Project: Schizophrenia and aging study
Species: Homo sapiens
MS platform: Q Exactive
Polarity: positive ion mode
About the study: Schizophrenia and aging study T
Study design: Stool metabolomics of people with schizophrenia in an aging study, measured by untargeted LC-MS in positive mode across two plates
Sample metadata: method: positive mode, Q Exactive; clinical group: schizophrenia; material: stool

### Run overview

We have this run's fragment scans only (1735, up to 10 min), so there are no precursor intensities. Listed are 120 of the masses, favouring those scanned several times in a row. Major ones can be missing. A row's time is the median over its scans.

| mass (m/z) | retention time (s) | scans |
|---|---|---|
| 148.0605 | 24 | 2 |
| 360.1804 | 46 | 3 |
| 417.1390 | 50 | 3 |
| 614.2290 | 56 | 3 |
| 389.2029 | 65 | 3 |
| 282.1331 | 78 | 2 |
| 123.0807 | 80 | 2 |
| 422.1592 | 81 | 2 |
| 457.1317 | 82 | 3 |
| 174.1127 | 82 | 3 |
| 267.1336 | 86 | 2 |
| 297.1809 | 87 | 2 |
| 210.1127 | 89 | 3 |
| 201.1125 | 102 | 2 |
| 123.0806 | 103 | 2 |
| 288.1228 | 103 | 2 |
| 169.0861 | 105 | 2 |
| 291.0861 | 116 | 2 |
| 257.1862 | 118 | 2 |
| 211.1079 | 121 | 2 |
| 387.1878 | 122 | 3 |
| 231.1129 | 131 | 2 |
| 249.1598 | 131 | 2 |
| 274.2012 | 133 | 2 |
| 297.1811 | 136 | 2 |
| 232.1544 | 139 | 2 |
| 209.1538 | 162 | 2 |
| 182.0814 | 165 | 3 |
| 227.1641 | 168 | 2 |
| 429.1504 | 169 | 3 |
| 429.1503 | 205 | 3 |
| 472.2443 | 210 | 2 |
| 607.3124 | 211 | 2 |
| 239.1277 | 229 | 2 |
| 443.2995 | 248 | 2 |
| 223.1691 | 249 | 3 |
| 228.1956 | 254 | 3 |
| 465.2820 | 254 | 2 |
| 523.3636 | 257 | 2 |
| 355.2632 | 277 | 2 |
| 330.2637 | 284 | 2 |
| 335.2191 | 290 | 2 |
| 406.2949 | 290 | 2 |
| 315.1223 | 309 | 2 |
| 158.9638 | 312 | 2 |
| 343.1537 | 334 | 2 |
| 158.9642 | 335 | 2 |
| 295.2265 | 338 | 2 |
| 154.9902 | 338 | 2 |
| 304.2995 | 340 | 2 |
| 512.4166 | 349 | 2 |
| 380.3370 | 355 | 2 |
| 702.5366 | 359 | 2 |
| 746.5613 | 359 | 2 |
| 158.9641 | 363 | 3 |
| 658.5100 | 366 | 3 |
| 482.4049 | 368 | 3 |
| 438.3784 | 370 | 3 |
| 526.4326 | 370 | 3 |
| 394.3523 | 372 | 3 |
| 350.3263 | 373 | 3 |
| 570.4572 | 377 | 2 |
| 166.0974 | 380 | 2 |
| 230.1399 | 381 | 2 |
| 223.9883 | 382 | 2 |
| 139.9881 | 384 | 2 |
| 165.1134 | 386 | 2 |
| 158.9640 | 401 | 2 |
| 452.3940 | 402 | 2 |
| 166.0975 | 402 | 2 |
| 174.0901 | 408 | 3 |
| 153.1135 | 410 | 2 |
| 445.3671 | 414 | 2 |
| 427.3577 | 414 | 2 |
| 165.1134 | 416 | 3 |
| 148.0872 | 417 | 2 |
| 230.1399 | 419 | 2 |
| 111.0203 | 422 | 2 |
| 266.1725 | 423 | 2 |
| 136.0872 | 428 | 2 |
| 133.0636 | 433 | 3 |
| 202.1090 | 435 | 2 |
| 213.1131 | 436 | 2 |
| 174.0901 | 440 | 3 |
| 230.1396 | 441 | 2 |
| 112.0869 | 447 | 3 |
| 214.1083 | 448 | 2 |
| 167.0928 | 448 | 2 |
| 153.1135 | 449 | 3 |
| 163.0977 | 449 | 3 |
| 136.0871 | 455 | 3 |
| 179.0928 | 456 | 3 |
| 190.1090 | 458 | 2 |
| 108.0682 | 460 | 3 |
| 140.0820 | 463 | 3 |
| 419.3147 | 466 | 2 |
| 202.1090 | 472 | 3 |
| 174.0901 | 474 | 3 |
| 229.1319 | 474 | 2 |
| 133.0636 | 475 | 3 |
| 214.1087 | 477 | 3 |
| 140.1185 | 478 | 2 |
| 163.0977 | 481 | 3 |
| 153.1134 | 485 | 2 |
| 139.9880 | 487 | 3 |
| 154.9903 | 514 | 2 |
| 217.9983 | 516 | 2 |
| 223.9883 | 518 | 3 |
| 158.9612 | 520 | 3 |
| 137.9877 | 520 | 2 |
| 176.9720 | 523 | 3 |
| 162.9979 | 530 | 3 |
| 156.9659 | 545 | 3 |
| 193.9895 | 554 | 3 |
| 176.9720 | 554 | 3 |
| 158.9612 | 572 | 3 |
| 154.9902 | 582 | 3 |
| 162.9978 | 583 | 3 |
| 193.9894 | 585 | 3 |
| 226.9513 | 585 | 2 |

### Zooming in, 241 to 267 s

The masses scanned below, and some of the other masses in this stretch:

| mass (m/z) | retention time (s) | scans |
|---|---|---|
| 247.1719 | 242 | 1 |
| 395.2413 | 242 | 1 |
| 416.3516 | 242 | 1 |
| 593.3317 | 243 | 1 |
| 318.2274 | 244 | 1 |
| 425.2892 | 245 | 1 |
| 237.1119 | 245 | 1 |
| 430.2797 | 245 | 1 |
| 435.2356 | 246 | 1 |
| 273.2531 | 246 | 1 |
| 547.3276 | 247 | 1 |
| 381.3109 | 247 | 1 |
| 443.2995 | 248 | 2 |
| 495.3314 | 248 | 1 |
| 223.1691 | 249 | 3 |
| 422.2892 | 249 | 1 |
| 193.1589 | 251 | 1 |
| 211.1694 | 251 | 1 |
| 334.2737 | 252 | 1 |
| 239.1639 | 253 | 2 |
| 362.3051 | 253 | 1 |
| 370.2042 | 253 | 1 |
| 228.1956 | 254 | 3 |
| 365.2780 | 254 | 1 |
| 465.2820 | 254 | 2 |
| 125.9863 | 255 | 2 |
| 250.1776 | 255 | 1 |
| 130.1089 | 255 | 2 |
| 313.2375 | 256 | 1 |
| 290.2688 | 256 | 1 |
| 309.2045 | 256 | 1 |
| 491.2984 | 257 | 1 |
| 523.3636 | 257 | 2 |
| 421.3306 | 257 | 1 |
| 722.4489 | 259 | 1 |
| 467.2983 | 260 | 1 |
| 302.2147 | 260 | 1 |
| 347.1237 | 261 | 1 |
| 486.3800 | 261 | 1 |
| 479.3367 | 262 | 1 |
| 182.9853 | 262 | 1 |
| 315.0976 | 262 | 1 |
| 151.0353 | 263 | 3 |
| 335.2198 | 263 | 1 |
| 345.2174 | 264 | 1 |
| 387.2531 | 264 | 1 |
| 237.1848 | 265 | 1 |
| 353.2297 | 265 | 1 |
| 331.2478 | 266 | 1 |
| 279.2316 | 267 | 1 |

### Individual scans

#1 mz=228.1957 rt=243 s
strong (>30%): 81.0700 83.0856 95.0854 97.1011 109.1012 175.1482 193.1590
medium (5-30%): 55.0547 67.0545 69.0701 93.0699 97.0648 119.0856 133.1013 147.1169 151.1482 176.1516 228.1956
Ion formula C13H26NO2+; adduct and structure open. Confidence 1.00. Class: Fatty Acyls.
Peaks: 55.0547 C4H7+ (loss of C9H19NO2); 67.0545 C5H7+ (loss of C8H19NO2); 69.0701 C5H9+ (loss of C8H17NO2); 81.0700 C6H9+ (loss of C7H17NO2); 83.0856 C6H11+ (loss of C7H15NO2); 93.0699 C7H9+; 95.0854 C7H11+ (loss of C6H15NO2); 97.0648 C6H9O+ (loss of C7H17NO); 97.1011 C7H13+ (loss of C6H13NO2); 109.1012 C8H13+ (loss of C5H13NO2); 119.0856 C9H11+; 133.1013 C10H13+; 147.1169 C11H15+; 151.1482 C11H19+ (loss of C2H7NO2); 175.1482 C13H19+ (loss of 2 H2O + NH3); 193.1590 C13H21O+ (loss of H2O + NH3); 228.1956 C13H26NO2+ (precursor)

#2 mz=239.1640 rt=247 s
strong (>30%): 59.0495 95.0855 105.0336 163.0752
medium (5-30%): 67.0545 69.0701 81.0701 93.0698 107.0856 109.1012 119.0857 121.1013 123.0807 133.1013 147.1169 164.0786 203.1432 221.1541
Ion formula probably C14H23O3+. Confidence 0.59.
Peaks: 59.0495 C3H7O+ (loss of C11H16O2); 67.0545 C5H7+ (loss of C9H16O3); 69.0701 C5H9+ (loss of C9H14O3); 81.0701 C6H9+ (loss of C8H14O3); 93.0698 C7H9+ (loss of C7H14O3); 95.0855 C7H11+ (loss of C7H12O3); 105.0336 C7H5O+; 107.0856 C8H11+ (loss of C6H12O3); 109.1012 C8H13+ (loss of C6H10O3); 119.0857 C9H11+ (loss of C5H12O3); 121.1013 C9H13+ (loss of C5H10O3); 123.0807 C8H11O+ (loss of C6H12O2); 133.1013 C10H13+ (loss of C4H10O3); 147.1169 C11H15+ (loss of C3H8O3); 203.1432 C14H19O+ (loss of 2 H2O); 221.1541 C14H21O2+ (loss of H2O)

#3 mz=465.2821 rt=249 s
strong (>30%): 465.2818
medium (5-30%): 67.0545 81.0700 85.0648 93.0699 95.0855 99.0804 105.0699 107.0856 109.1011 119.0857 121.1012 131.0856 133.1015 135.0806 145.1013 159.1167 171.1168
Small ions: 171.1168 C13H15+, 159.1167 C12H15+, 145.1013 C11H13+, 135.0806 C9H11O+, 133.1015 C10H13+, 131.0856 C10H11+, 121.1012 C9H13+, 119.0857 C9H11+, 109.1011 C8H13+, 107.0856 C8H11+, 105.0699 C8H9+, 99.0804 C6H11O+, 95.0855 C7H11+, 93.0699 C7H9+, 85.0648 C5H9O+, 81.0700 C6H9+, 67.0545 C5H7+. Formula candidates: C24H42NaO7+ 0.25.

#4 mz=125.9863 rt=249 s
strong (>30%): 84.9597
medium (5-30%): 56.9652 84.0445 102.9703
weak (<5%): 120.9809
Probably not a sample metabolite as such: calcium adduct ion, CaC3H4NO2+. Confidence 0.65.

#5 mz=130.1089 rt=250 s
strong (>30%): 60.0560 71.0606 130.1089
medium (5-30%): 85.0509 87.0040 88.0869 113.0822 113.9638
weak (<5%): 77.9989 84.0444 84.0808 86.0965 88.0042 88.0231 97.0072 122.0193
C4H12N5+; most likely C4H11N5 as [M+H]+. No structure assigned. Confidence 1.00. Class: Organonitrogen compounds.
Peaks: 71.0606 C3H7N2+ (loss of CH5N3); 88.0869 C3H10N3+ (loss of CH2N2); 113.0822 C4H9N4+ (loss of NH3); 130.1089 C4H12N5+ (precursor)

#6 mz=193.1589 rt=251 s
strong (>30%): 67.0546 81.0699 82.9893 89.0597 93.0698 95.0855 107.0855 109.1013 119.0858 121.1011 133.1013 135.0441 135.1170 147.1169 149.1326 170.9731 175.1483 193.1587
Ion formula C13H21O+; adduct and structure open. Possibly formed in the source. Confidence 0.99.
Peaks: 67.0546 C5H7+ (loss of C8H14O); 81.0699 C6H9+ (loss of C7H12O); 93.0698 C7H9+ (loss of C6H12O); 95.0855 C7H11+ (loss of C6H10O); 107.0855 C8H11+ (loss of C5H10O); 109.1013 C8H13+ (loss of C5H8O); 119.0858 C9H11+ (loss of C4H10O); 121.1011 C9H13+ (loss of C4H8O); 133.1013 C10H13+ (loss of C3H8O); 135.1170 C10H15+ (loss of C3H6O); 147.1169 C11H15+ (loss of C2H6O); 149.1326 C11H17+ (loss of C2H4O); 175.1483 C13H19+ (loss of H2O); 193.1587 C13H21O+ (precursor)

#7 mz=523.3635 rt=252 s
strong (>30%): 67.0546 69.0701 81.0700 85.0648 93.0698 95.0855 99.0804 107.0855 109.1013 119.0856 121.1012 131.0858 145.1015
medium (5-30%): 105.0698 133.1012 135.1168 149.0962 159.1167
Level 3: related to the [M+H]+ ion of Gymnemagenin, CC1(C)CC2C3=CCC4C5(C)CCC(O)C(C)(CO)C5CCC4(C)C3(C)CC(O)C2(CO)C(O)C1O, with +O (+15.9949 Da). So [M+H]+ of C30H50O7. The link is tentative.
Peaks: 67.0546 C5H7+; 69.0701 C5H9+; 81.0700 C6H9+; 85.0648 C5H9O+; 93.0698 C7H9+; 95.0855 C7H11+; 105.0698 C8H9+; 107.0855 C8H11+; 109.1013 C8H13+; 119.0856 C9H11+; 121.1012 C9H13+; 131.0858 C10H11+; 133.1012 C10H13+; 135.1168 C10H15+; 145.1015 C11H13+; 149.0962 C10H13O+; 159.1167 C12H15+

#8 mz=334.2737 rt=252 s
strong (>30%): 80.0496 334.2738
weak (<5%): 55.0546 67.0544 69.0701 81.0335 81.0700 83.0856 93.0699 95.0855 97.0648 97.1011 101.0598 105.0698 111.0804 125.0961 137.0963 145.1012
C21H36NO2+; most likely C21H36NO2 as [M]+. No structure assigned. Confidence 0.82.
Ranked candidates for C21H36NO2 [M]+: 16-pyridin-1-ium-1-ylhexadecanoic acid, O=C(O)CCCCCCCCCCCCCCC[n+]1ccccc1 (31%); something else (69%)
Peaks: 55.0546 C4H7+; 69.0701 C5H9+; 80.0496 C5H6N+; 81.0335 C5H5O+; 81.0700 C6H9+; 83.0856 C6H11+; 93.0699 C7H9+; 97.0648 C6H9O+; 97.1011 C7H13+; 105.0698 C8H9+; 111.0804 C7H11O+; 125.0961 C8H13O+; 334.2738 C21H36NO2+ (precursor)

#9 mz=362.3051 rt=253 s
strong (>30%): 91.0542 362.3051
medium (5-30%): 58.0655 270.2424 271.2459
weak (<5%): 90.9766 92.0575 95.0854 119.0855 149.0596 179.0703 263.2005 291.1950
[M]+ of C23H40NO2; probably C[N+](C)(CCCCCCCCCCCCCC(=O)O)Cc1ccccc1 or a near isomer. Confidence 0.76. Class: Benzene and substituted derivatives.
Peaks: 58.0655 C3H8N+; 91.0542 C7H7+; 149.0596 C9H9O2+; 270.2424 C16H32NO2+ (loss of C7H8); 362.3051 C23H40NO2+ (precursor)

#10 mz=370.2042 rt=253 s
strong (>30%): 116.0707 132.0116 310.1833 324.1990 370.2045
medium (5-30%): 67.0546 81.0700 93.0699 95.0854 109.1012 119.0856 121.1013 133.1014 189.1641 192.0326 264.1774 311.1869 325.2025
C19H32NO4S+; most likely C19H31NO4S as [M+H]+. No structure assigned. Confidence 0.87. Class: Carboxylic acids and derivatives.
Peaks: 67.0546 C5H7+; 81.0700 C6H9+; 93.0699 C7H9+; 95.0854 C7H11+; 109.1012 C8H13+; 116.0707 C5H10NO2+; 119.0856 C9H11+; 121.1013 C9H13+; 132.0116 C4H6NO2S+; 133.1014 C10H13+; 189.1641 C14H21+ (loss of C5H11NO4S); 192.0326 C6H10NO4S+ (loss of C13H22); 264.1774 C16H26NS+ (loss of C3H6O4); 310.1833 C17H28NO2S+ (loss of C2H4O2); 324.1990 C18H30NO2S+ (loss of CH2O2); 370.2045 C19H32NO4S+ (precursor)

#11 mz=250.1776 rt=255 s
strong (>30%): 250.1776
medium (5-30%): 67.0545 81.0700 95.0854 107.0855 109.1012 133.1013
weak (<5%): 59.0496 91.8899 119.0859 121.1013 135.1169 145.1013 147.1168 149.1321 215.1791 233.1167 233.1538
Tentatively 13-aminotridec-8-enoic acid, NCCCCC=CCCCCCCC(=O)O or a related isomer (C13H25NO2, [M+Na]+). Confidence 0.62. Class: Fatty Acyls. Another ion of the same compound would help confirm this.
Peaks: 59.0496 C3H7O+ (loss of C10H18NNaO); 67.0545 C5H7+ (loss of C8H18NNaO2); 81.0700 C6H9+ (loss of C7H16NNaO2); 95.0854 C7H11+ (loss of C6H14NNaO2); 107.0855 C8H11+; 109.1012 C8H13+ (loss of C5H12NNaO2); 119.0859 C9H11+; 121.1013 C9H13+; 133.1013 C10H13+; 135.1169 C10H15+; 145.1013 C11H13+; 147.1168 C11H15+; 149.1321 C11H17+; 250.1776 C13H25NNaO2+ (precursor)

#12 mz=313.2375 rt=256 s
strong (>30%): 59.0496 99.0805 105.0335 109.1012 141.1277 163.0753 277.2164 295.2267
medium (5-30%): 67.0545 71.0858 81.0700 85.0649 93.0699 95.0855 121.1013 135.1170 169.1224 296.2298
C18H33O4+; most likely C18H32O4 as [M+H]+. No structure assigned. Confidence 0.77.
Peaks: 59.0496 C3H7O+; 67.0545 C5H7+; 71.0858 C5H11+; 81.0700 C6H9+; 85.0649 C5H9O+; 93.0699 C7H9+; 95.0855 C7H11+; 99.0805 C6H11O+; 105.0335 C7H5O+; 109.1012 C8H13+; 121.1013 C9H13+ (loss of C9H20O4); 135.1170 C10H15+ (loss of C8H18O4); 141.1277 C9H17O+ (loss of C9H16O3); 163.0753 C10H11O2+; 169.1224 C10H17O2+ (loss of C8H16O2); 277.2164 C18H29O2+ (loss of 2 H2O); 295.2267 C18H31O3+ (loss of H2O)

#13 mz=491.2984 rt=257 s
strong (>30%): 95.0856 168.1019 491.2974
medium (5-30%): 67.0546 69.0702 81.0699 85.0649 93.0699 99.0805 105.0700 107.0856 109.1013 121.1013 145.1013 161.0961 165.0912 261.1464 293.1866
Small ions: 145.1013 C11H13+, 121.1013 C9H13+, 109.1013 C8H13+, 107.0856 C8H11+, 105.0700 C8H9+, 99.0805 C6H11O+, 95.0856 C7H11+, 93.0699 C7H9+, 85.0649 C5H9O+, 81.0699 C6H9+, 69.0702 C5H9+, 67.0546 C5H7+.

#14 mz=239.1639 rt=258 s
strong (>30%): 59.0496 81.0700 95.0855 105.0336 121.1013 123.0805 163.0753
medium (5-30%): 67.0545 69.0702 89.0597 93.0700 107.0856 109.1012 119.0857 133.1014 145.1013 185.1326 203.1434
Ion formula C14H23O3+; adduct and structure open. Confidence 0.99.
Peaks: 59.0496 C3H7O+ (loss of C11H16O2); 67.0545 C5H7+ (loss of C9H16O3); 69.0702 C5H9+ (loss of C9H14O3); 81.0700 C6H9+ (loss of C8H14O3); 93.0700 C7H9+ (loss of C7H14O3); 95.0855 C7H11+ (loss of C7H12O3); 105.0336 C7H5O+; 107.0856 C8H11+ (loss of C6H12O3); 109.1012 C8H13+ (loss of C6H10O3); 119.0857 C9H11+ (loss of C5H12O3); 121.1013 C9H13+ (loss of C5H10O3); 123.0805 C8H11O+ (loss of C6H12O2); 133.1014 C10H13+ (loss of C4H10O3); 145.1013 C11H13+; 185.1326 C14H17+ (loss of 3 H2O); 203.1434 C14H19O+ (loss of 2 H2O)

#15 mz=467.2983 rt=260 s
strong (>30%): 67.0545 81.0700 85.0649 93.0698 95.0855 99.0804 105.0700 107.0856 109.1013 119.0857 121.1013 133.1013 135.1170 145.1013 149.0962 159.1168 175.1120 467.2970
Ion formula probably C26H43O7+. Confidence 0.81.
Peaks: 67.0545 C5H7+; 81.0700 C6H9+; 85.0649 C5H9O+; 93.0698 C7H9+; 95.0855 C7H11+; 99.0804 C6H11O+; 105.0700 C8H9+; 107.0856 C8H11+; 109.1013 C8H13+; 119.0857 C9H11+; 121.1013 C9H13+; 133.1013 C10H13+; 135.1170 C10H15+; 145.1013 C11H13+; 149.0962 C10H13O+; 159.1168 C12H15+; 175.1120 C12H15O+; 467.2970 C26H43O7+ (precursor)

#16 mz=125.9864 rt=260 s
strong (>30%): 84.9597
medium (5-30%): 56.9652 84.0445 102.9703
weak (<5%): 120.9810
Probably not a sample metabolite as such: calcium adduct ion, CaC3H4NO2+. Confidence 0.65.

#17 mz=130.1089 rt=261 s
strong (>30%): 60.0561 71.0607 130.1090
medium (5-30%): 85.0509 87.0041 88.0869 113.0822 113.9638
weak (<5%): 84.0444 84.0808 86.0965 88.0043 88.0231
Ion formula C4H12N5+; adduct and structure open. Confidence 1.00. Class: Organonitrogen compounds.
Peaks: 71.0607 C3H7N2+ (loss of CH5N3); 88.0869 C3H10N3+ (loss of CH2N2); 113.0822 C4H9N4+ (loss of NH3); 130.1090 C4H12N5+ (precursor)

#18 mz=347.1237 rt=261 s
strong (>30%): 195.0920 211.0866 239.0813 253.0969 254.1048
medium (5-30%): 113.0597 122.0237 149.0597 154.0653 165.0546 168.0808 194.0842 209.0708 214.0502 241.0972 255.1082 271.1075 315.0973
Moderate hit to Nifedipine, COC(=O)C1=C(C)NC(C)=C(C(=O)OC)C1c1ccccc1[N+](=O)[O-]; C17H18N2O6 as [M+H]+. The formula is firmer than the structure. The isomer COC(=O)C1=C(C)N=C(C)C(C(=O)OC)C1c1ccccc1[N+](=O)[O-] fits about as well. Class: Organoheterocyclic compounds > Pyridines and derivatives.
Peaks: 122.0237 C6H4NO2+; 154.0653 C11H8N+ (loss of C6H11NO6); 168.0808 C12H10N+ (loss of C5H9NO6); 194.0842 C13H10N2+•; 195.0920 C13H11N2+ (loss of C4H8O6); 209.0708 C13H9N2O+ (loss of C4H10O5); 211.0866 C13H11N2O+ (loss of C4H8O5); 214.0502 C12H8NO3+ (loss of C5H11NO3); 239.0813 C14H11N2O2+ (loss of C3H8O4); 241.0972 C14H13N2O2+ (loss of C3H6O4); 253.0969 C15H13N2O2+ (loss of C2H6O4); 254.1048 C15H14N2O2+•; 271.1075 C15H15N2O3+ (loss of C2H4O3); 315.0973 C16H15N2O5+ (loss of CH4O)

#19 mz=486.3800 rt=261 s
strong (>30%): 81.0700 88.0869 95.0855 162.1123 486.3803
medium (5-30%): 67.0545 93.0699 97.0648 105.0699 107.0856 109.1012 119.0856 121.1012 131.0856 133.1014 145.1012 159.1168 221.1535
Ion formula probably C27H52NO6+. Another ion of the same compound would help confirm this. Confidence 0.59.
Peaks: 67.0545 C5H7+; 81.0700 C6H9+; 93.0699 C7H9+; 95.0855 C7H11+; 97.0648 C6H9O+; 105.0699 C8H9+; 107.0856 C8H11+; 109.1012 C8H13+; 119.0856 C9H11+; 121.1012 C9H13+; 131.0856 C10H11+; 133.1014 C10H13+; 145.1012 C11H13+; 159.1168 C12H15+; 162.1123 C7H16NO3+; 221.1535 C14H21O2+; 486.3803 C27H52NO6+ (precursor)

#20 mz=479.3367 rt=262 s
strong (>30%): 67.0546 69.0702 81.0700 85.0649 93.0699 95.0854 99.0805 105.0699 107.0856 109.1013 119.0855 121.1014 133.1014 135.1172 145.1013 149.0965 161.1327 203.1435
Level 3: related to the [M+H]+ ion of Gymnemagenin, CC1(C)CC2C3=CCC4C5(C)CCC(O)C(C)(CO)C5CCC4(C)C3(C)CC(O)C2(CO)C(O)C1O, with -C2H4 (-28.0313 Da). That gives C28H46O6 ([M+H]+). The link is tentative.
Peaks: 67.0546 C5H7+; 69.0702 C5H9+; 81.0700 C6H9+; 93.0699 C7H9+; 95.0854 C7H11+; 105.0699 C8H9+; 107.0856 C8H11+; 109.1013 C8H13+; 119.0855 C9H11+; 121.1014 C9H13+; 133.1014 C10H13+; 135.1172 C10H15+; 145.1013 C11H13+; 149.0965 C10H13O+; 161.1327 C12H17+; 203.1435 C14H19O+

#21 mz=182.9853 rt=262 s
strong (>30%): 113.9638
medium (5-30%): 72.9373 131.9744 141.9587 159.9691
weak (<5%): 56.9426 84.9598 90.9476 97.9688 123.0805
Likely inorganic or metal-containing ion. Confidence 0.80.

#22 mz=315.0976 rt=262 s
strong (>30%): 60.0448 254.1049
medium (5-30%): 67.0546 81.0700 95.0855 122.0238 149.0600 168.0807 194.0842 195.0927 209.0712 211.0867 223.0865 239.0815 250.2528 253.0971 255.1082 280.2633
Ion formula probably C16H15N2O5+. Confidence 0.71.
Peaks: 60.0448 C2H6NO+; 67.0546 C5H7+; 81.0700 C6H9+; 122.0238 C6H4NO2+ (loss of C10H11NO3); 149.0600 C9H9O2+ (loss of C7H6N2O3); 168.0807 C12H10N+ (loss of C4H5NO5); 194.0842 C13H10N2+•; 195.0927 C13H11N2+ (loss of C3H4O5); 209.0712 C13H9N2O+ (loss of C3H6O4); 211.0867 C13H11N2O+ (loss of C3H4O4); 223.0865 C14H11N2O+ (loss of C2H4O4); 239.0815 C14H11N2O2+ (loss of C2H4O3); 253.0971 C15H13N2O2+ (loss of CH2O3); 254.1049 C15H14N2O2+•

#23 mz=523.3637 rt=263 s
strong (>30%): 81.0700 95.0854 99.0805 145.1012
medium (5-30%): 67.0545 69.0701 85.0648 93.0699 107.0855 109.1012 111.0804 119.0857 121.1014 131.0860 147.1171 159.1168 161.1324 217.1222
Formula candidates: C30H51O7+ 0.74. Under C30H51O7+: assigned ions: 217.1222 C14H17O2+, 161.1324 C12H17+, 159.1168 C12H15+, 147.1171 C11H15+, 145.1012 C11H13+, 131.0860 C10H11+, 121.1014 C9H13+, 119.0857 C9H11+, 111.0804 C7H11O+, 109.1012 C8H13+, 107.0855 C8H11+, 99.0805 C6H11O+, 95.0854 C7H11+, 93.0699 C7H9+, 85.0648 C5H9O+, 81.0700 C6H9+, 69.0701 C5H9+, 67.0545 C5H7+.

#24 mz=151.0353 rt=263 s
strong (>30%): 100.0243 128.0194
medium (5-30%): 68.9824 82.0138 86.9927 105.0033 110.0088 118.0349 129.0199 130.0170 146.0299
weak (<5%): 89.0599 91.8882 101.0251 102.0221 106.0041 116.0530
Probably not a sample metabolite as such: magnesium adduct ion, MgC5H7N2O2+. Confidence 0.79.

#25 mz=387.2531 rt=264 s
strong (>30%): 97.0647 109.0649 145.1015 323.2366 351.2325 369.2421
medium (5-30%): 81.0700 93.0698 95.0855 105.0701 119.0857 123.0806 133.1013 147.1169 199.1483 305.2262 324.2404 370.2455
Ion formula C24H35O4+; adduct and structure open. Confidence 1.00. Class: Steroids and steroid derivatives.
Peaks: 81.0700 C6H9+; 93.0698 C7H9+; 95.0855 C7H11+; 97.0647 C6H9O+; 105.0701 C8H9+; 109.0649 C7H9O+; 119.0857 C9H11+; 123.0806 C8H11O+; 133.1013 C10H13+; 145.1015 C11H13+; 147.1169 C11H15+; 199.1483 C15H19+ (loss of C9H16O4); 305.2262 C23H29+; 323.2366 C23H31O+ (loss of CH2O2 + H2O); 351.2325 C24H31O2+ (loss of 2 H2O); 369.2421 C24H33O3+ (loss of H2O)

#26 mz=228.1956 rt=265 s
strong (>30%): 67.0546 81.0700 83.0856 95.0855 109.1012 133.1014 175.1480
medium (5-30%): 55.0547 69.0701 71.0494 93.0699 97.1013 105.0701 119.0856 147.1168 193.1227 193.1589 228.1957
Elutes with scan 11, and the two masses fit one molecule, C13H25NO2, as [M+Na]+ there and [M+H]+ here. That would make the ion C13H26NO2+.
Peaks: 55.0547 C4H7+ (loss of C9H19NO2); 67.0546 C5H7+ (loss of C8H19NO2); 69.0701 C5H9+ (loss of C8H17NO2); 71.0494 C4H7O+ (loss of C9H19NO); 81.0700 C6H9+ (loss of C7H17NO2); 83.0856 C6H11+ (loss of C7H15NO2); 93.0699 C7H9+; 95.0855 C7H11+ (loss of C6H15NO2); 97.1013 C7H13+ (loss of C6H13NO2); 105.0701 C8H9+; 109.1012 C8H13+ (loss of C5H13NO2); 119.0856 C9H11+; 133.1014 C10H13+; 147.1168 C11H15+; 175.1480 C13H19+ (loss of 2 H2O + NH3); 193.1589 C13H21O+ (loss of H2O + NH3); 228.1957 C13H26NO2+ (precursor)

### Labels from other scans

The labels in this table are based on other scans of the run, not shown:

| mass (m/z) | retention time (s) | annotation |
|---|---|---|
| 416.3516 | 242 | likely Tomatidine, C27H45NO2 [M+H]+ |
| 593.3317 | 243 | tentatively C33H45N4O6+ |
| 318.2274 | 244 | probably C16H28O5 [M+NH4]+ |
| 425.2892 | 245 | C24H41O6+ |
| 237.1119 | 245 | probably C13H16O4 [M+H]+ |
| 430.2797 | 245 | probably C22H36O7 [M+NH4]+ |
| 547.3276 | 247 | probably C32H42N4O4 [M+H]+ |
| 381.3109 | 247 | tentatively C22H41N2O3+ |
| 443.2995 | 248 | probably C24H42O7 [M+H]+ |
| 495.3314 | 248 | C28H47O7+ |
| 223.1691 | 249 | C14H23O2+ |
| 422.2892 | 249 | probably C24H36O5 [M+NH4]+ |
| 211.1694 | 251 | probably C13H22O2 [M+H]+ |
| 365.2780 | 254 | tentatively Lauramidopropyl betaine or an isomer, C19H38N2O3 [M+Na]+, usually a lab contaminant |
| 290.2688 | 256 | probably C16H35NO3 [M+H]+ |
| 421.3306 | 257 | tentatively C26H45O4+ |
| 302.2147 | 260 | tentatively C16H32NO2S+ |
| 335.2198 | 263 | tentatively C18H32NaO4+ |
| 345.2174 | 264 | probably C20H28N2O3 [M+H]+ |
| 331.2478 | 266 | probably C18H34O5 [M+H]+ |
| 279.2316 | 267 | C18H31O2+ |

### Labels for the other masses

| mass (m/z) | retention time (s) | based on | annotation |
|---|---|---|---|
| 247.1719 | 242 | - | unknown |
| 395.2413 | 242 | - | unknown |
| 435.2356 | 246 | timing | probably [M+Na]+ of the molecule that gives 430.2797 (C22H36O7) |
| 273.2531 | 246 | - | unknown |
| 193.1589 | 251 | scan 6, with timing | probably [M+H-H2O]+ of the molecule that gives 211.1694 (C13H22O2) |
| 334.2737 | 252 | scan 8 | probably C21H36NO2 [M]+ |
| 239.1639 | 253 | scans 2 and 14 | tentatively C14H23O3+ |
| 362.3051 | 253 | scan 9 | likely C[N+](C)(CCCCCCCCCCCCCC(=O)O)Cc1ccccc1 or an isomer, C23H40NO2 [M]+ |
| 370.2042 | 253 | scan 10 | probably C19H31NO4S [M+H]+ |
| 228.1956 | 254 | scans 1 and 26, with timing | probably [M+H]+ of the molecule that gives 250.1776 (tentatively 13-aminotridec-8-enoic acid or an isomer) |
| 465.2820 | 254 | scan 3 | unknown |
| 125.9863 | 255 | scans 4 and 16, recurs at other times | probably a calcium adduct ion (perhaps background, or a peak's tail) |
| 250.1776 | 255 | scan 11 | tentatively 13-aminotridec-8-enoic acid or an isomer, C13H25NO2 [M+Na]+ |
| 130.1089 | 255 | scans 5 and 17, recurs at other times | probably C4H11N5 [M+H]+ (perhaps background, or a peak's tail) |
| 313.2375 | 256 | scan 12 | probably C18H32O4 [M+H]+ |
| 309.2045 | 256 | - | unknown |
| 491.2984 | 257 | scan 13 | unknown |
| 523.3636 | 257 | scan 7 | probably C30H50O7 [M+H]+ |
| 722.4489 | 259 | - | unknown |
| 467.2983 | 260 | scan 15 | tentatively C26H43O7+ |
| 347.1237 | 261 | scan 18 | tentatively Nifedipine or an isomer, C17H18N2O6 [M+H]+ |
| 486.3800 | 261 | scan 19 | tentatively C27H52NO6+ |
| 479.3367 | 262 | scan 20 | probably C28H46O6 [M+H]+ |
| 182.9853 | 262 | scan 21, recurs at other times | probably an inorganic or metal-containing ion (perhaps background, or a peak's tail) |
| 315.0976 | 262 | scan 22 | tentatively C16H15N2O5+ |
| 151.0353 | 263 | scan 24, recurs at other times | probably a magnesium adduct ion (perhaps background, or a peak's tail) |
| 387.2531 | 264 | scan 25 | C24H35O4+ |
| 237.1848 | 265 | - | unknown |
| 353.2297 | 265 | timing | probably [M+Na]+ of the molecule that gives 331.2478 (C18H34O5) |

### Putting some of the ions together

- At 245 s, 2 masses probably come from one molecule, C22H36O7: 430.2797 [M+NH4]+ and 435.2356 [M+Na]+.
- At 251 s, 2 masses probably come from one molecule, C13H22O2: 211.1694 [M+H]+ and 193.1589 [M+H-H2O]+.
- At 255 s, 2 masses probably come from one molecule, tentatively 13-aminotridec-8-enoic acid or an isomer (C13H25NO2): 250.1776 [M+Na]+ and 228.1956 [M+H]+.
- At 266 s, 2 masses probably come from one molecule, C18H34O5: 331.2478 [M+H]+ and 353.2297 [M+Na]+.